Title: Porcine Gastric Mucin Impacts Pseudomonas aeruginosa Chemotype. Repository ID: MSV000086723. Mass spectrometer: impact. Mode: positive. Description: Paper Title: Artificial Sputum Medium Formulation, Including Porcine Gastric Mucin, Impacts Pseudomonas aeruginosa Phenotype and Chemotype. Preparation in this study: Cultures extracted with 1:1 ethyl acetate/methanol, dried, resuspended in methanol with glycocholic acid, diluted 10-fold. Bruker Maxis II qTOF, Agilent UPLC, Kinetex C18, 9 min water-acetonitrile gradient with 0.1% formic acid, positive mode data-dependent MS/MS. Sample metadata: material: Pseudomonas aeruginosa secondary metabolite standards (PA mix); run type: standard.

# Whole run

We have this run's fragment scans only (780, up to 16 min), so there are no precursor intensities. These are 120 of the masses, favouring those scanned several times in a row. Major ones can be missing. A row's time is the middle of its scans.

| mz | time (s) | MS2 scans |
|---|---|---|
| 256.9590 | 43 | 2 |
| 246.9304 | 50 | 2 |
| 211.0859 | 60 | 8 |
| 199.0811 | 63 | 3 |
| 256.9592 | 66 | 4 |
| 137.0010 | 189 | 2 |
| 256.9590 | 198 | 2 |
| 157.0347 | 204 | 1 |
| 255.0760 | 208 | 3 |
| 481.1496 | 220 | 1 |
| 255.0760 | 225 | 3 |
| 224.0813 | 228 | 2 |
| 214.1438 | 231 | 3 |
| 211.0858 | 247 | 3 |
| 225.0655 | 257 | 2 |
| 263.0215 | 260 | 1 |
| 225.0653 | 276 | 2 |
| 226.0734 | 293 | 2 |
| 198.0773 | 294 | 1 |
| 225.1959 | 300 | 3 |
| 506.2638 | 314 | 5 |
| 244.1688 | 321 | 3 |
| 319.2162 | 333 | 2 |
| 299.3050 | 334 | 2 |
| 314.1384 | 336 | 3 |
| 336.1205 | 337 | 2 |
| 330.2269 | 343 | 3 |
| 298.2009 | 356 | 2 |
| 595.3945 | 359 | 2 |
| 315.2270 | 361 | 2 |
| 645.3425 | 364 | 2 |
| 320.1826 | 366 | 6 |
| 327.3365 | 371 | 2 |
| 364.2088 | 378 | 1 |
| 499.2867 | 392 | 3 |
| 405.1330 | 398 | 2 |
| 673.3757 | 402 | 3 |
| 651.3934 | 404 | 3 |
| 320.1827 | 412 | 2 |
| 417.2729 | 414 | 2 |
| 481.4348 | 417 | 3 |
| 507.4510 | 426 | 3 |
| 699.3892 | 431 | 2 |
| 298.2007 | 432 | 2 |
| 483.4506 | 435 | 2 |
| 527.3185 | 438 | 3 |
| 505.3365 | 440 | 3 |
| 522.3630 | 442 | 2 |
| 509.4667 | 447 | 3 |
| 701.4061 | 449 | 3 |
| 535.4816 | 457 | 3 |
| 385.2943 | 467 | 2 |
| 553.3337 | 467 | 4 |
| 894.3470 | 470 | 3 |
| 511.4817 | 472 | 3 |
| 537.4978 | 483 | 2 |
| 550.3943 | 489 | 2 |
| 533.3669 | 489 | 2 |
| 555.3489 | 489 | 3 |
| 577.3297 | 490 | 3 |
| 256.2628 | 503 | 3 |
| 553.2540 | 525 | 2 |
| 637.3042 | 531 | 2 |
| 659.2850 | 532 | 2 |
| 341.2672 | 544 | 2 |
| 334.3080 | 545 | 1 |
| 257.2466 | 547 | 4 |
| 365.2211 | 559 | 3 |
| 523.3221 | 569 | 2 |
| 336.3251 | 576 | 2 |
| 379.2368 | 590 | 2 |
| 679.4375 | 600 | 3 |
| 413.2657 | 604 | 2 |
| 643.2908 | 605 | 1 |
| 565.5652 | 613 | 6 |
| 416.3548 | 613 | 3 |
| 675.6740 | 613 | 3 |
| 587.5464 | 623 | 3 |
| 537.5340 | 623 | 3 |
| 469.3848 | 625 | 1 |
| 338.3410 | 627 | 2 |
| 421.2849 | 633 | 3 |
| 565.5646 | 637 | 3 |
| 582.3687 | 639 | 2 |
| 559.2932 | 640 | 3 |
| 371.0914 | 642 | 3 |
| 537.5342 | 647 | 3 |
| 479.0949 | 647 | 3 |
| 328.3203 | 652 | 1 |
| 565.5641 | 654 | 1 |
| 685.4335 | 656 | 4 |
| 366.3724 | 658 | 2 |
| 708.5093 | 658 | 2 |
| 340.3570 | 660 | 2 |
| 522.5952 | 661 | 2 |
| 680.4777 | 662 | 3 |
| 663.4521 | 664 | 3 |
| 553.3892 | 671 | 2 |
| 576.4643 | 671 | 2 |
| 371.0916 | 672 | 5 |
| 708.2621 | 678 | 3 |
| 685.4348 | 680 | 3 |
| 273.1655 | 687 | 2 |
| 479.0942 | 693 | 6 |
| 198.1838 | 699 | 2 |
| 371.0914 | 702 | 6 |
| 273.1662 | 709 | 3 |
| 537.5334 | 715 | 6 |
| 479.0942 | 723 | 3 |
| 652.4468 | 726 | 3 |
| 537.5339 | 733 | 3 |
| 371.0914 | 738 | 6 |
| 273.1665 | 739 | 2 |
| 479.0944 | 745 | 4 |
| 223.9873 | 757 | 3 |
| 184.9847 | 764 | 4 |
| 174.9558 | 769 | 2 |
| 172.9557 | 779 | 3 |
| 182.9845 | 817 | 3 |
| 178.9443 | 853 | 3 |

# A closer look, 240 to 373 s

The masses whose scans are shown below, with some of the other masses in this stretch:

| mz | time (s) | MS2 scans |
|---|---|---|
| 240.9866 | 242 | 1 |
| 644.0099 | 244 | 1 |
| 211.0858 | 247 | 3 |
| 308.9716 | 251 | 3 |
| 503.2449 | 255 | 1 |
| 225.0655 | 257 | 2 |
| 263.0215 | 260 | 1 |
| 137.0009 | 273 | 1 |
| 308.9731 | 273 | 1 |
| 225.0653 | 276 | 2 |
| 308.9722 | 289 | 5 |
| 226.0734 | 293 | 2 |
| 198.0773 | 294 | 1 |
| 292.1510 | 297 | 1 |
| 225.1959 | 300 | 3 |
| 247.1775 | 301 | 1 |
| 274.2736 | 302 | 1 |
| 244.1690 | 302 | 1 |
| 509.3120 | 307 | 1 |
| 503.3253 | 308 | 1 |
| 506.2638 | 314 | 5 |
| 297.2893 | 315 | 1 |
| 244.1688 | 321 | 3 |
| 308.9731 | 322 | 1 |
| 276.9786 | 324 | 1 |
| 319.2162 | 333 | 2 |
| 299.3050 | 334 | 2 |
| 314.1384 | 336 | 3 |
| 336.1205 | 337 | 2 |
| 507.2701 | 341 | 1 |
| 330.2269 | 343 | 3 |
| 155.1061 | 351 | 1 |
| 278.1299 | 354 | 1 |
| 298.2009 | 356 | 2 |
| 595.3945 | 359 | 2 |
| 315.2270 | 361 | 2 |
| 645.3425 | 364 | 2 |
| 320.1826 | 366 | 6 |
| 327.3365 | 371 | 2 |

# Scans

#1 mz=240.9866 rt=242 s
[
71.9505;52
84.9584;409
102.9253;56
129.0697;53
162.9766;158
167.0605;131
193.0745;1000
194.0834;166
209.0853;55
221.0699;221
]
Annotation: No confident formula. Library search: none.

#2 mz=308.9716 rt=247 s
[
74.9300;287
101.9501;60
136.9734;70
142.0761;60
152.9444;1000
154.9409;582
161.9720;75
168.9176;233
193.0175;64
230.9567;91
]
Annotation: Likely inorganic or metal-containing ion. Confidence 0.80.

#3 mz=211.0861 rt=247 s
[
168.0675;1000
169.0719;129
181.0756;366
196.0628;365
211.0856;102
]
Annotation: Likely Pyocyanin, C[n+]1c2ccccc2nc2c([O-])cccc21 (C13H10N2O, [M+H]+). Confidence 0.85. Likely class: Diazanaphthalenes.
Candidates for C13H10N2O [M+H]+, with the chance of each:
Pyocyanin, C[n+]1c2ccccc2nc2c([O-])cccc21 0.85
other 0.15
Assigned peaks:
168.0675 = C11H8N2+•
181.0756 = C12H9N2+ (CH2O lost)
196.0628 = C12H8N2O+•
211.0856 = precursor

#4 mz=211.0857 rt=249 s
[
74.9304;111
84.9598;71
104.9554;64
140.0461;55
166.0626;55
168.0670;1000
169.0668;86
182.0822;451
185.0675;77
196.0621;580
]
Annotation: Likely Pyocyanin, C[n+]1c2ccccc2nc2c([O-])cccc21 (C13H10N2O, [M+H]+). Confidence 0.83. Likely class: Diazanaphthalenes. This scan alone may not settle the call.
Candidates for C13H10N2O [M+H]+, with the chance of each:
Pyocyanin, C[n+]1c2ccccc2nc2c([O-])cccc21 0.83
other 0.17
Assigned peaks:
168.0670 = C11H8N2+•
196.0621 = C12H8N2O+•

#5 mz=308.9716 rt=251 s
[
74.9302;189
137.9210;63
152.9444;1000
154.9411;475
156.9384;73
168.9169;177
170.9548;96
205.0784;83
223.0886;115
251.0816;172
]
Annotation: Likely inorganic or metal-containing ion. Confidence 0.80.

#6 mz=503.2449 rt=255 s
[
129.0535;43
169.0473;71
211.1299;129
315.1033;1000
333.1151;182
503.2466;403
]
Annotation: Ion C22H40NaO11+, likely [M+Na]+ of C22H40O11; structure open. Confidence 0.99. Likely class: Fatty Acyls.
Candidates for C22H40O11 [M+Na]+, with the chance of each:
CCCCCCCC(CC(=O)O)OC1OC(C)C(O)C(OC2OC(C)C(O)C(O)C2O)C1O 0.13
CCCCCCCC(CC(=O)O)OC1OC(C)C(O)C(O)C1OC1OC(C)C(O)C(O)C1O 0.12
other 0.75
Assigned peaks:
129.0535 = C6H9O3+
169.0473 = C6H10NaO4+
211.1299 = C10H20NaO3+
315.1033 = C12H20NaO8+
333.1151 = C12H22NaO9+
503.2466 = precursor

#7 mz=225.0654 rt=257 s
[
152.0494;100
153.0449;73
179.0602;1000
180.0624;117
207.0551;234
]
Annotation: Putatively phenazine-1-carboxylic acid (C13H8N2O2, [M+H]+): O=C(O)c1cccc2nc3ccccc3nc12 Regioisomers cannot be ruled out by MS2. (Diazanaphthalenes).
Assigned peaks:
152.0494 = C11H6N+ (C2H3NO2 lost)
179.0602 = C12H7N2+ (CH2O2 lost)
207.0551 = C13H7N2O+ (H2O lost)

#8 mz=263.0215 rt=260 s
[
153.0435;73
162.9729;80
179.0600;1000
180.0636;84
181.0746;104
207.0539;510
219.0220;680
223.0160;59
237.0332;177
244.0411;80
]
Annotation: Elutes with scan 7, and together they fit one molecule, C13H8N2O2, as [M+H]+ there and [M+K]+ here. Likely phenazine-1-carboxylic acid, O=C(O)c1cccc2nc3ccccc3nc12 (C13H8N2O2, [M+K]+). Confidence 0.84. Likely class: Diazanaphthalenes. Another ion of the same compound would help confirm this.
Assigned peaks:
179.0600 = C12H7N2+ from *c1cccc2nc3ccccc3nc12
207.0539 = C13H7N2O+ from *C(=O)c1cccc2nc3ccccc3nc12
223.0160 = C12H8KO2+ (CN2 lost)

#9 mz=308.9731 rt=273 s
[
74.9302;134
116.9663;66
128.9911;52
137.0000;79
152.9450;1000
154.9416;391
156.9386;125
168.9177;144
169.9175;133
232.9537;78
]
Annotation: Likely inorganic or metal-containing ion. Confidence 0.80.

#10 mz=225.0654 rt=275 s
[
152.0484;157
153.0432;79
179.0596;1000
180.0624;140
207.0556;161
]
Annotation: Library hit: phenazine-1-carboxylic acid; C13H8N2O2; [M+H]+; O=C(O)c1cccc2nc3ccccc3nc12. (Organoheterocyclic compounds / Diazanaphthalenes).
Assigned peaks:
152.0484 = C11H6N+ (C2H3NO2 lost)
179.0596 = C12H7N2+ (CH2O2 lost)
207.0556 = C13H7N2O+ (H2O lost)

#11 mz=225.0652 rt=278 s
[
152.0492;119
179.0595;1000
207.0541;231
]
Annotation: [M+H]+, C13H8N2O2, O=C(O)c1cccc2nc3ccccc3nc12, phenazine-1-carboxylic acid [level 2] Isomers are not excluded. Class: Diazanaphthalenes.
Assigned peaks:
152.0492 = C11H6N+ (C2H3NO2 lost)
179.0595 = C12H7N2+ (CH2O2 lost)
207.0541 = C13H7N2O+ (H2O lost)

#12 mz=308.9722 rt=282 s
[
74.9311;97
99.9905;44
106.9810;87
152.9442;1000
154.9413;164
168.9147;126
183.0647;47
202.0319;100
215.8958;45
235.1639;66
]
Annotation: Likely inorganic or metal-containing ion. Confidence 0.80.

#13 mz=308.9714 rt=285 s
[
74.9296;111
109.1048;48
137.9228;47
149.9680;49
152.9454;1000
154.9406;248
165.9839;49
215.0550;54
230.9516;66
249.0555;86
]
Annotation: Likely inorganic or metal-containing ion. Confidence 0.80.

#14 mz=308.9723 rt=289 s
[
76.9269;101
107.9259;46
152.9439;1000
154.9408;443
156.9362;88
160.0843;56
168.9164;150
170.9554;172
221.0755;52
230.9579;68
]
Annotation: Likely inorganic or metal-containing ion. Confidence 0.80.

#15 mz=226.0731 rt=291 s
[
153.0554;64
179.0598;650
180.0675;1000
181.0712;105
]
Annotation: Likely calcium adduct ion: CaC6H18O6+. This scan alone may not settle the call. Confidence 0.81.

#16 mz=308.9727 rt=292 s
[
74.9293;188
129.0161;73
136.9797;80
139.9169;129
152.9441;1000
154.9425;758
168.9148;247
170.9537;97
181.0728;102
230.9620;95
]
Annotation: Likely inorganic or metal-containing ion. Confidence 0.80.

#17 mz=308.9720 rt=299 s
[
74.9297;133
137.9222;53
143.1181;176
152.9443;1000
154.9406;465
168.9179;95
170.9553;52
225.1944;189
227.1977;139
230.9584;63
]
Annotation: Likely inorganic or metal-containing ion. Confidence 0.80.

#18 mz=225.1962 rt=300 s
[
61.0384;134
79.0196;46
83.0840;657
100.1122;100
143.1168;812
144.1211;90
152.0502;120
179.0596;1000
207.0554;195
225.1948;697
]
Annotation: Tentative composition C13H25N2O+. Much of the strong signal is not assigned to this ion.

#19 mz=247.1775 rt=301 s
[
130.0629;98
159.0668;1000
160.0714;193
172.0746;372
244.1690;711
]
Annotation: Tentative composition C13H24N2NaO+. Another ion of the same compound would help confirm this. Much of the strong signal is not assigned to this ion.

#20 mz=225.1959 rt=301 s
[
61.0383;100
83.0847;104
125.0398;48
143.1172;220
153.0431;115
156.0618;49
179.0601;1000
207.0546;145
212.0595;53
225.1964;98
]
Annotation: Tentative composition C13H25N2O+. Much of the strong signal is not assigned to this ion.

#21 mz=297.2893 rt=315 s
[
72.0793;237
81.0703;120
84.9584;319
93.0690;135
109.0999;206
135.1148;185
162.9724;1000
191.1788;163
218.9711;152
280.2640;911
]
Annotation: The ion is C18H37N2O+. Much of the strong signal is not assigned to this ion.

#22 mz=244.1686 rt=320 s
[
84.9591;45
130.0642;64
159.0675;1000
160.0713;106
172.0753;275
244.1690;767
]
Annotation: HHQ, CCCCCCCc1cc(=O)c2ccccc2[nH]1; C16H21NO, [M+H]+. No standard was run. Confidence 0.98. Likely class: Quinolines and derivatives.
Candidates for C16H21NO [M+H]+, with the chance of each:
HHQ, CCCCCCCc1cc(=O)c2ccccc2[nH]1 0.98
other 0.02
Assigned peaks:
130.0642 = C9H8N+
159.0675 = C10H9NO+•
172.0753 = C11H10NO+ from *CCc1cc(=O)c2ccccc2[nH]1
244.1690 = precursor

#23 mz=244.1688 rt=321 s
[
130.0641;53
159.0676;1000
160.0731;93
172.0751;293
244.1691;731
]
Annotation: HHQ, CCCCCCCc1cc(=O)c2ccccc2[nH]1; C16H21NO, [M+H]+. No standard was run. Confidence 0.99. Likely class: Quinolines and derivatives.
Candidates for C16H21NO [M+H]+, with the chance of each:
HHQ, CCCCCCCc1cc(=O)c2ccccc2[nH]1 0.99
other 0.01
Assigned peaks:
130.0641 = C9H8N+
159.0676 = C10H9NO+•
172.0751 = C11H10NO+ from *CCc1cc(=O)c2ccccc2[nH]1
244.1691 = precursor

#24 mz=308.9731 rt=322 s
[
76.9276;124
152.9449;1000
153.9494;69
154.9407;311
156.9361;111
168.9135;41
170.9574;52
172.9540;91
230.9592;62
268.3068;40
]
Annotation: Likely inorganic or metal-containing ion. Confidence 0.80.

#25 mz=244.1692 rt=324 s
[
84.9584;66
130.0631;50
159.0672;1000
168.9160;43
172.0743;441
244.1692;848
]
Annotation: Ion C16H22NO+, likely [M+H]+ of C16H21NO; structure open. Confidence 0.90. Likely class: Quinolines and derivatives. This scan alone may not settle the call.
Candidates for C16H21NO [M+H]+, with the chance of each:
HHQ, CCCCCCCc1cc(=O)c2ccccc2[nH]1 0.44
2-(5-methylhexyl)-1H-quinolin-4-one, CC(C)CCCCc1cc(=O)c2ccccc2[nH]1 0.03
other 0.53
Assigned peaks:
159.0672 = C10H9NO+•
244.1692 = precursor

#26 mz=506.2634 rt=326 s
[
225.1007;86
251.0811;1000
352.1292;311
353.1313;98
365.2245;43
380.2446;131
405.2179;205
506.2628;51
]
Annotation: Tentative composition C29H36N3O5+. Confidence 0.60.
Assigned peaks:
251.0811 = C15H11N2O2+
352.1292 = C19H18N3O4+
365.2245 = C28H29+
380.2446 = C24H32N2O2+•
405.2179 = C25H29N2O3+
506.2628 = precursor

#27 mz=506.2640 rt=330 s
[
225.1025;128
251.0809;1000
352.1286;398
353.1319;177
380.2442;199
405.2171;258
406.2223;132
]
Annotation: Tentative composition C29H36N3O5+. Confidence 0.60.
Assigned peaks:
225.1025 = C14H13N2O+
251.0809 = C15H11N2O2+
352.1286 = C19H18N3O4+
380.2442 = C24H32N2O2+•
405.2171 = C25H29N2O3+

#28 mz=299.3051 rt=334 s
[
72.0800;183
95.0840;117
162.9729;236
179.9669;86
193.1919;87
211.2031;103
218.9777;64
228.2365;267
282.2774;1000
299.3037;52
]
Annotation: [M+H]+ of C18H38N2O; a weak lead is N-(4-aminobutyl)tetradecanamide, CCCCCCCCCCCCCC(=O)NCCCCN or something close to it. Confidence 0.59.
Candidates for C18H38N2O [M+H]+, with the chance of each:
N-(4-aminobutyl)tetradecanamide, CCCCCCCCCCCCCC(=O)NCCCCN 0.13
other 0.87
Assigned peaks:
72.0800 = C4H10N+
282.2774 = C18H36NO+ (NH3 lost)
299.3037 = precursor

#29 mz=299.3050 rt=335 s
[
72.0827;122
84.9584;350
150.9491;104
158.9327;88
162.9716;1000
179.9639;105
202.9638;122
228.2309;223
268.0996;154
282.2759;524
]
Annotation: The ion is C18H39N2O+. This scan alone may not settle the call. Much of the strong signal is not assigned to this ion.

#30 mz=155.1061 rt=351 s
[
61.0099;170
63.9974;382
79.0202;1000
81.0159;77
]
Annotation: The ion is C9H15O2+. Much of the strong signal is not assigned to this ion.

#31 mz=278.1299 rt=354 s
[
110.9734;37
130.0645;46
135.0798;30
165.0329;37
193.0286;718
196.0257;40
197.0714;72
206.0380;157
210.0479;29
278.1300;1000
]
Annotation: Tentative composition C16H21ClNO+. Confidence 0.51.
Assigned peaks:
130.0645 = C9H8N+
135.0798 = C9H11O+
193.0286 = C10H8ClNO+•
278.1300 = precursor

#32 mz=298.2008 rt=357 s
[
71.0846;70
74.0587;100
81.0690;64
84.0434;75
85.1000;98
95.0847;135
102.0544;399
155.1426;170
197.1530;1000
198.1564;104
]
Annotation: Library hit: 3-oxo-C12 homoserine lactone; C16H27NO4; [M+H]+; C(=O)(CCCCCCCCC)CC(=O)NC1CCOC1=O. No standard was run, so an isomer is possible. Compound class: Carboxylic acids and derivatives.
Assigned peaks:
81.0690 = C6H9+
84.0434 = C4H6NO+
85.1000 = C6H13+ from *CCCCCC
95.0847 = C7H11+
102.0544 = C4H8NO2+ from *NC1CCOC1=O
155.1426 = C10H19O+ from *C(=O)CCCCCCCCC
197.1530 = C12H21O2+ from *C(=O)CC(=O)CCCCCCCCC

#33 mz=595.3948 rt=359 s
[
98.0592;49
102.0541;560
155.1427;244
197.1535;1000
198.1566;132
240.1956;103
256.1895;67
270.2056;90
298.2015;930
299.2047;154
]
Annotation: Elutes with scan 32, and together they fit one molecule, C16H27NO4, as [M+H]+ there and [2M+H]+ here. The ion is then C32H55N2O8+.
Assigned peaks:
98.0592 = C5H8NO+
102.0541 = C4H8NO2+
155.1427 = C10H19O+
197.1535 = C12H21O2+
240.1956 = C14H26NO2+
256.1895 = C14H26NO3+
270.2056 = C15H28NO3+
298.2015 = C16H28NO4+

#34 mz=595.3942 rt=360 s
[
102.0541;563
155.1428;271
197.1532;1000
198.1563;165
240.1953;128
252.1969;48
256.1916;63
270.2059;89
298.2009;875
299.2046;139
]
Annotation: Appears at about the same time as scan 32, and the two masses fit one molecule, C16H27NO4, as [M+H]+ there and [2M+H]+ here. So this ion is probably C32H55N2O8+.
Assigned peaks:
102.0541 = C4H8NO2+
155.1428 = C10H19O+
197.1532 = C12H21O2+
240.1953 = C14H26NO2+
270.2059 = C15H28NO3+
298.2009 = C16H28NO4+

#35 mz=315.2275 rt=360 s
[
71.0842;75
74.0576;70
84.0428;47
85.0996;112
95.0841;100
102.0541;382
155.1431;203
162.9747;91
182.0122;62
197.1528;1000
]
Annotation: Elutes with scan 32, and together they fit one molecule, C16H27NO4, as [M+H]+ there and [M+NH4]+ here. Tentatively 3-oxo-C12 homoserine lactone, CCCCCCCCCC(=O)CC(=O)NC1CCOC1=O (C16H27NO4, [M+NH4]+). Confidence 0.64. Likely class: Carboxylic acids and derivatives.
Candidates for C16H27NO4 [M+NH4]+, with the chance of each:
3-oxo-C12 homoserine lactone, CCCCCCCCCC(=O)CC(=O)NC1CCOC1=O 0.64
other 0.36
Assigned peaks:
102.0541 = C4H8NO2+
155.1431 = C10H19O+
197.1528 = C12H21O2+

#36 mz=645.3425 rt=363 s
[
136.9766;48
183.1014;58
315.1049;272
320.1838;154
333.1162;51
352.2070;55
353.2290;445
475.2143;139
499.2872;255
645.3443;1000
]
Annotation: Ion C30H54NaO13+, likely [M+Na]+ of C30H54O13; structure open. Confidence 0.94.
Candidates for C30H54O13 [M+Na]+, with the chance of each:
CCCCCCCC(CC(=O)O)OC(=O)CC(CCCCC)OC1OC(C)C(O)C(O)C1OC1OC(C)C(O)C(O)C1O 0.25
CCCCCCCC(CC(=O)OC(CCCCC)CC(=O)O)OC1OC(C)C(O)C(O)C1OC1OC(C)C(O)C(O)C1O 0.12
other 0.63
Assigned peaks:
183.1014 = C10H15O3+
315.1049 = C12H20NaO8+
353.2290 = C18H34NaO5+
499.2872 = C24H44NaO9+
645.3443 = precursor

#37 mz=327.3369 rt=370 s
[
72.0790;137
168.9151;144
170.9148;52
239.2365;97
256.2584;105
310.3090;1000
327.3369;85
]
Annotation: Ion C20H43N2O+, likely [M+H]+ of C20H42N2O; structure open. This scan alone may not settle the call. Confidence 0.71.
Assigned peaks:
239.2365 = C16H31O+ (C4H12N2 lost)
310.3090 = C20H40NO+ (NH3 lost)
327.3369 = precursor

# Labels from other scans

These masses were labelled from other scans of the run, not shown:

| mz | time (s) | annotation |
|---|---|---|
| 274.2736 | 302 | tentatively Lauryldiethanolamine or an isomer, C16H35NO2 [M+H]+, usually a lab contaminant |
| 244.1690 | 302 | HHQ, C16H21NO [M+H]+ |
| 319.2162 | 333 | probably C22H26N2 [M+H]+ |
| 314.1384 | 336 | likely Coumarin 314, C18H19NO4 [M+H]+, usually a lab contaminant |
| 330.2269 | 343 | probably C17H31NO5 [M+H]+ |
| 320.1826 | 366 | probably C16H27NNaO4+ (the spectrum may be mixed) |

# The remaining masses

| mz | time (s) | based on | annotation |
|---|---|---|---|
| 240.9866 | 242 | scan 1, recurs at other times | no label (perhaps background, or a peak's tail) |
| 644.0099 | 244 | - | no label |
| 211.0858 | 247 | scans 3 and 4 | likely Pyocyanin, C13H10N2O [M+H]+ |
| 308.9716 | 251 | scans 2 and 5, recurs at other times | probably an inorganic or metal-containing ion (perhaps background, or a peak's tail) |
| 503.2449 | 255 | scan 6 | probably C22H40O11 [M+Na]+ |
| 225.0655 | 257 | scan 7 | putatively phenazine-1-carboxylic acid, C13H8N2O2 [M+H]+ |
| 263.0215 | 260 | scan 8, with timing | probably [M+K]+ of the molecule that gives 225.0655 (putatively phenazine-1-carboxylic acid) |
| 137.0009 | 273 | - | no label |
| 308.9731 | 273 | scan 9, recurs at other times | probably an inorganic or metal-containing ion (perhaps background, or a peak's tail) |
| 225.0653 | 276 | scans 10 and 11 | putatively phenazine-1-carboxylic acid, C13H8N2O2 [M+H]+ |
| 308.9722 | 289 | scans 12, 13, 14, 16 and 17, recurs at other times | probably an inorganic or metal-containing ion (perhaps background, or a peak's tail) |
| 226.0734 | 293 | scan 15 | probably a calcium adduct ion |
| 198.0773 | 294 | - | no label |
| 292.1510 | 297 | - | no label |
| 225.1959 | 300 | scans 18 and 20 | tentatively C13H25N2O+ (the spectrum may be mixed) |
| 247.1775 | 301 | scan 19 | tentatively C13H24N2NaO+ (the spectrum may be mixed) |
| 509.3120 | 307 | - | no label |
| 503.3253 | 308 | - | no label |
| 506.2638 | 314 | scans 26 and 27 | tentatively C29H36N3O5+ |
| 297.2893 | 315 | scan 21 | probably C18H37N2O+ (the spectrum may be mixed) |
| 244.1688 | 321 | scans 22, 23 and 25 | HHQ, C16H21NO [M+H]+ |
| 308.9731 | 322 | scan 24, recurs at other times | probably an inorganic or metal-containing ion (perhaps background, or a peak's tail) |
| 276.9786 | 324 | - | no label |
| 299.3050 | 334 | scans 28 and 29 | tentatively N-(4-aminobutyl)tetradecanamide or an isomer, C18H38N2O [M+H]+ |
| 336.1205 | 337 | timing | probably [M+Na]+ of the molecule that gives 314.1384 (likely Coumarin 314), usually a lab contaminant |
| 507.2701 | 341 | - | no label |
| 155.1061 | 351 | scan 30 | probably C9H15O2+ (the spectrum may be mixed) |
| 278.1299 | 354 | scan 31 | tentatively C16H21ClNO+ |
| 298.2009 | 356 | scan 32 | putatively 3-oxo-C12 homoserine lactone, C16H27NO4 [M+H]+ |
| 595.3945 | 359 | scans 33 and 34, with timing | probably [2M+H]+ of the molecule that gives 298.2009 (putatively 3-oxo-C12 homoserine lactone) |
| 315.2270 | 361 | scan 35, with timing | probably [M+NH4]+ of the molecule that gives 298.2009 (putatively 3-oxo-C12 homoserine lactone) |
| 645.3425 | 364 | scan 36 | probably C30H54O13 [M+Na]+ |
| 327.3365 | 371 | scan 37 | probably C20H42N2O [M+H]+ |

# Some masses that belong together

- At 257 s, 2 masses probably come from one molecule, putatively phenazine-1-carboxylic acid (C13H8N2O2): 225.0655 [M+H]+ and 263.0215 [M+K]+.
- At 336 s, 2 masses probably come from one molecule, likely Coumarin 314 (C18H19NO4), usually a lab contaminant: 314.1384 [M+H]+ and 336.1205 [M+Na]+.
- At 356 s, 3 masses probably come from one molecule, putatively 3-oxo-C12 homoserine lactone (C16H27NO4): 298.2009 [M+H]+, 315.2270 [M+NH4]+ and 595.3945 [2M+H]+.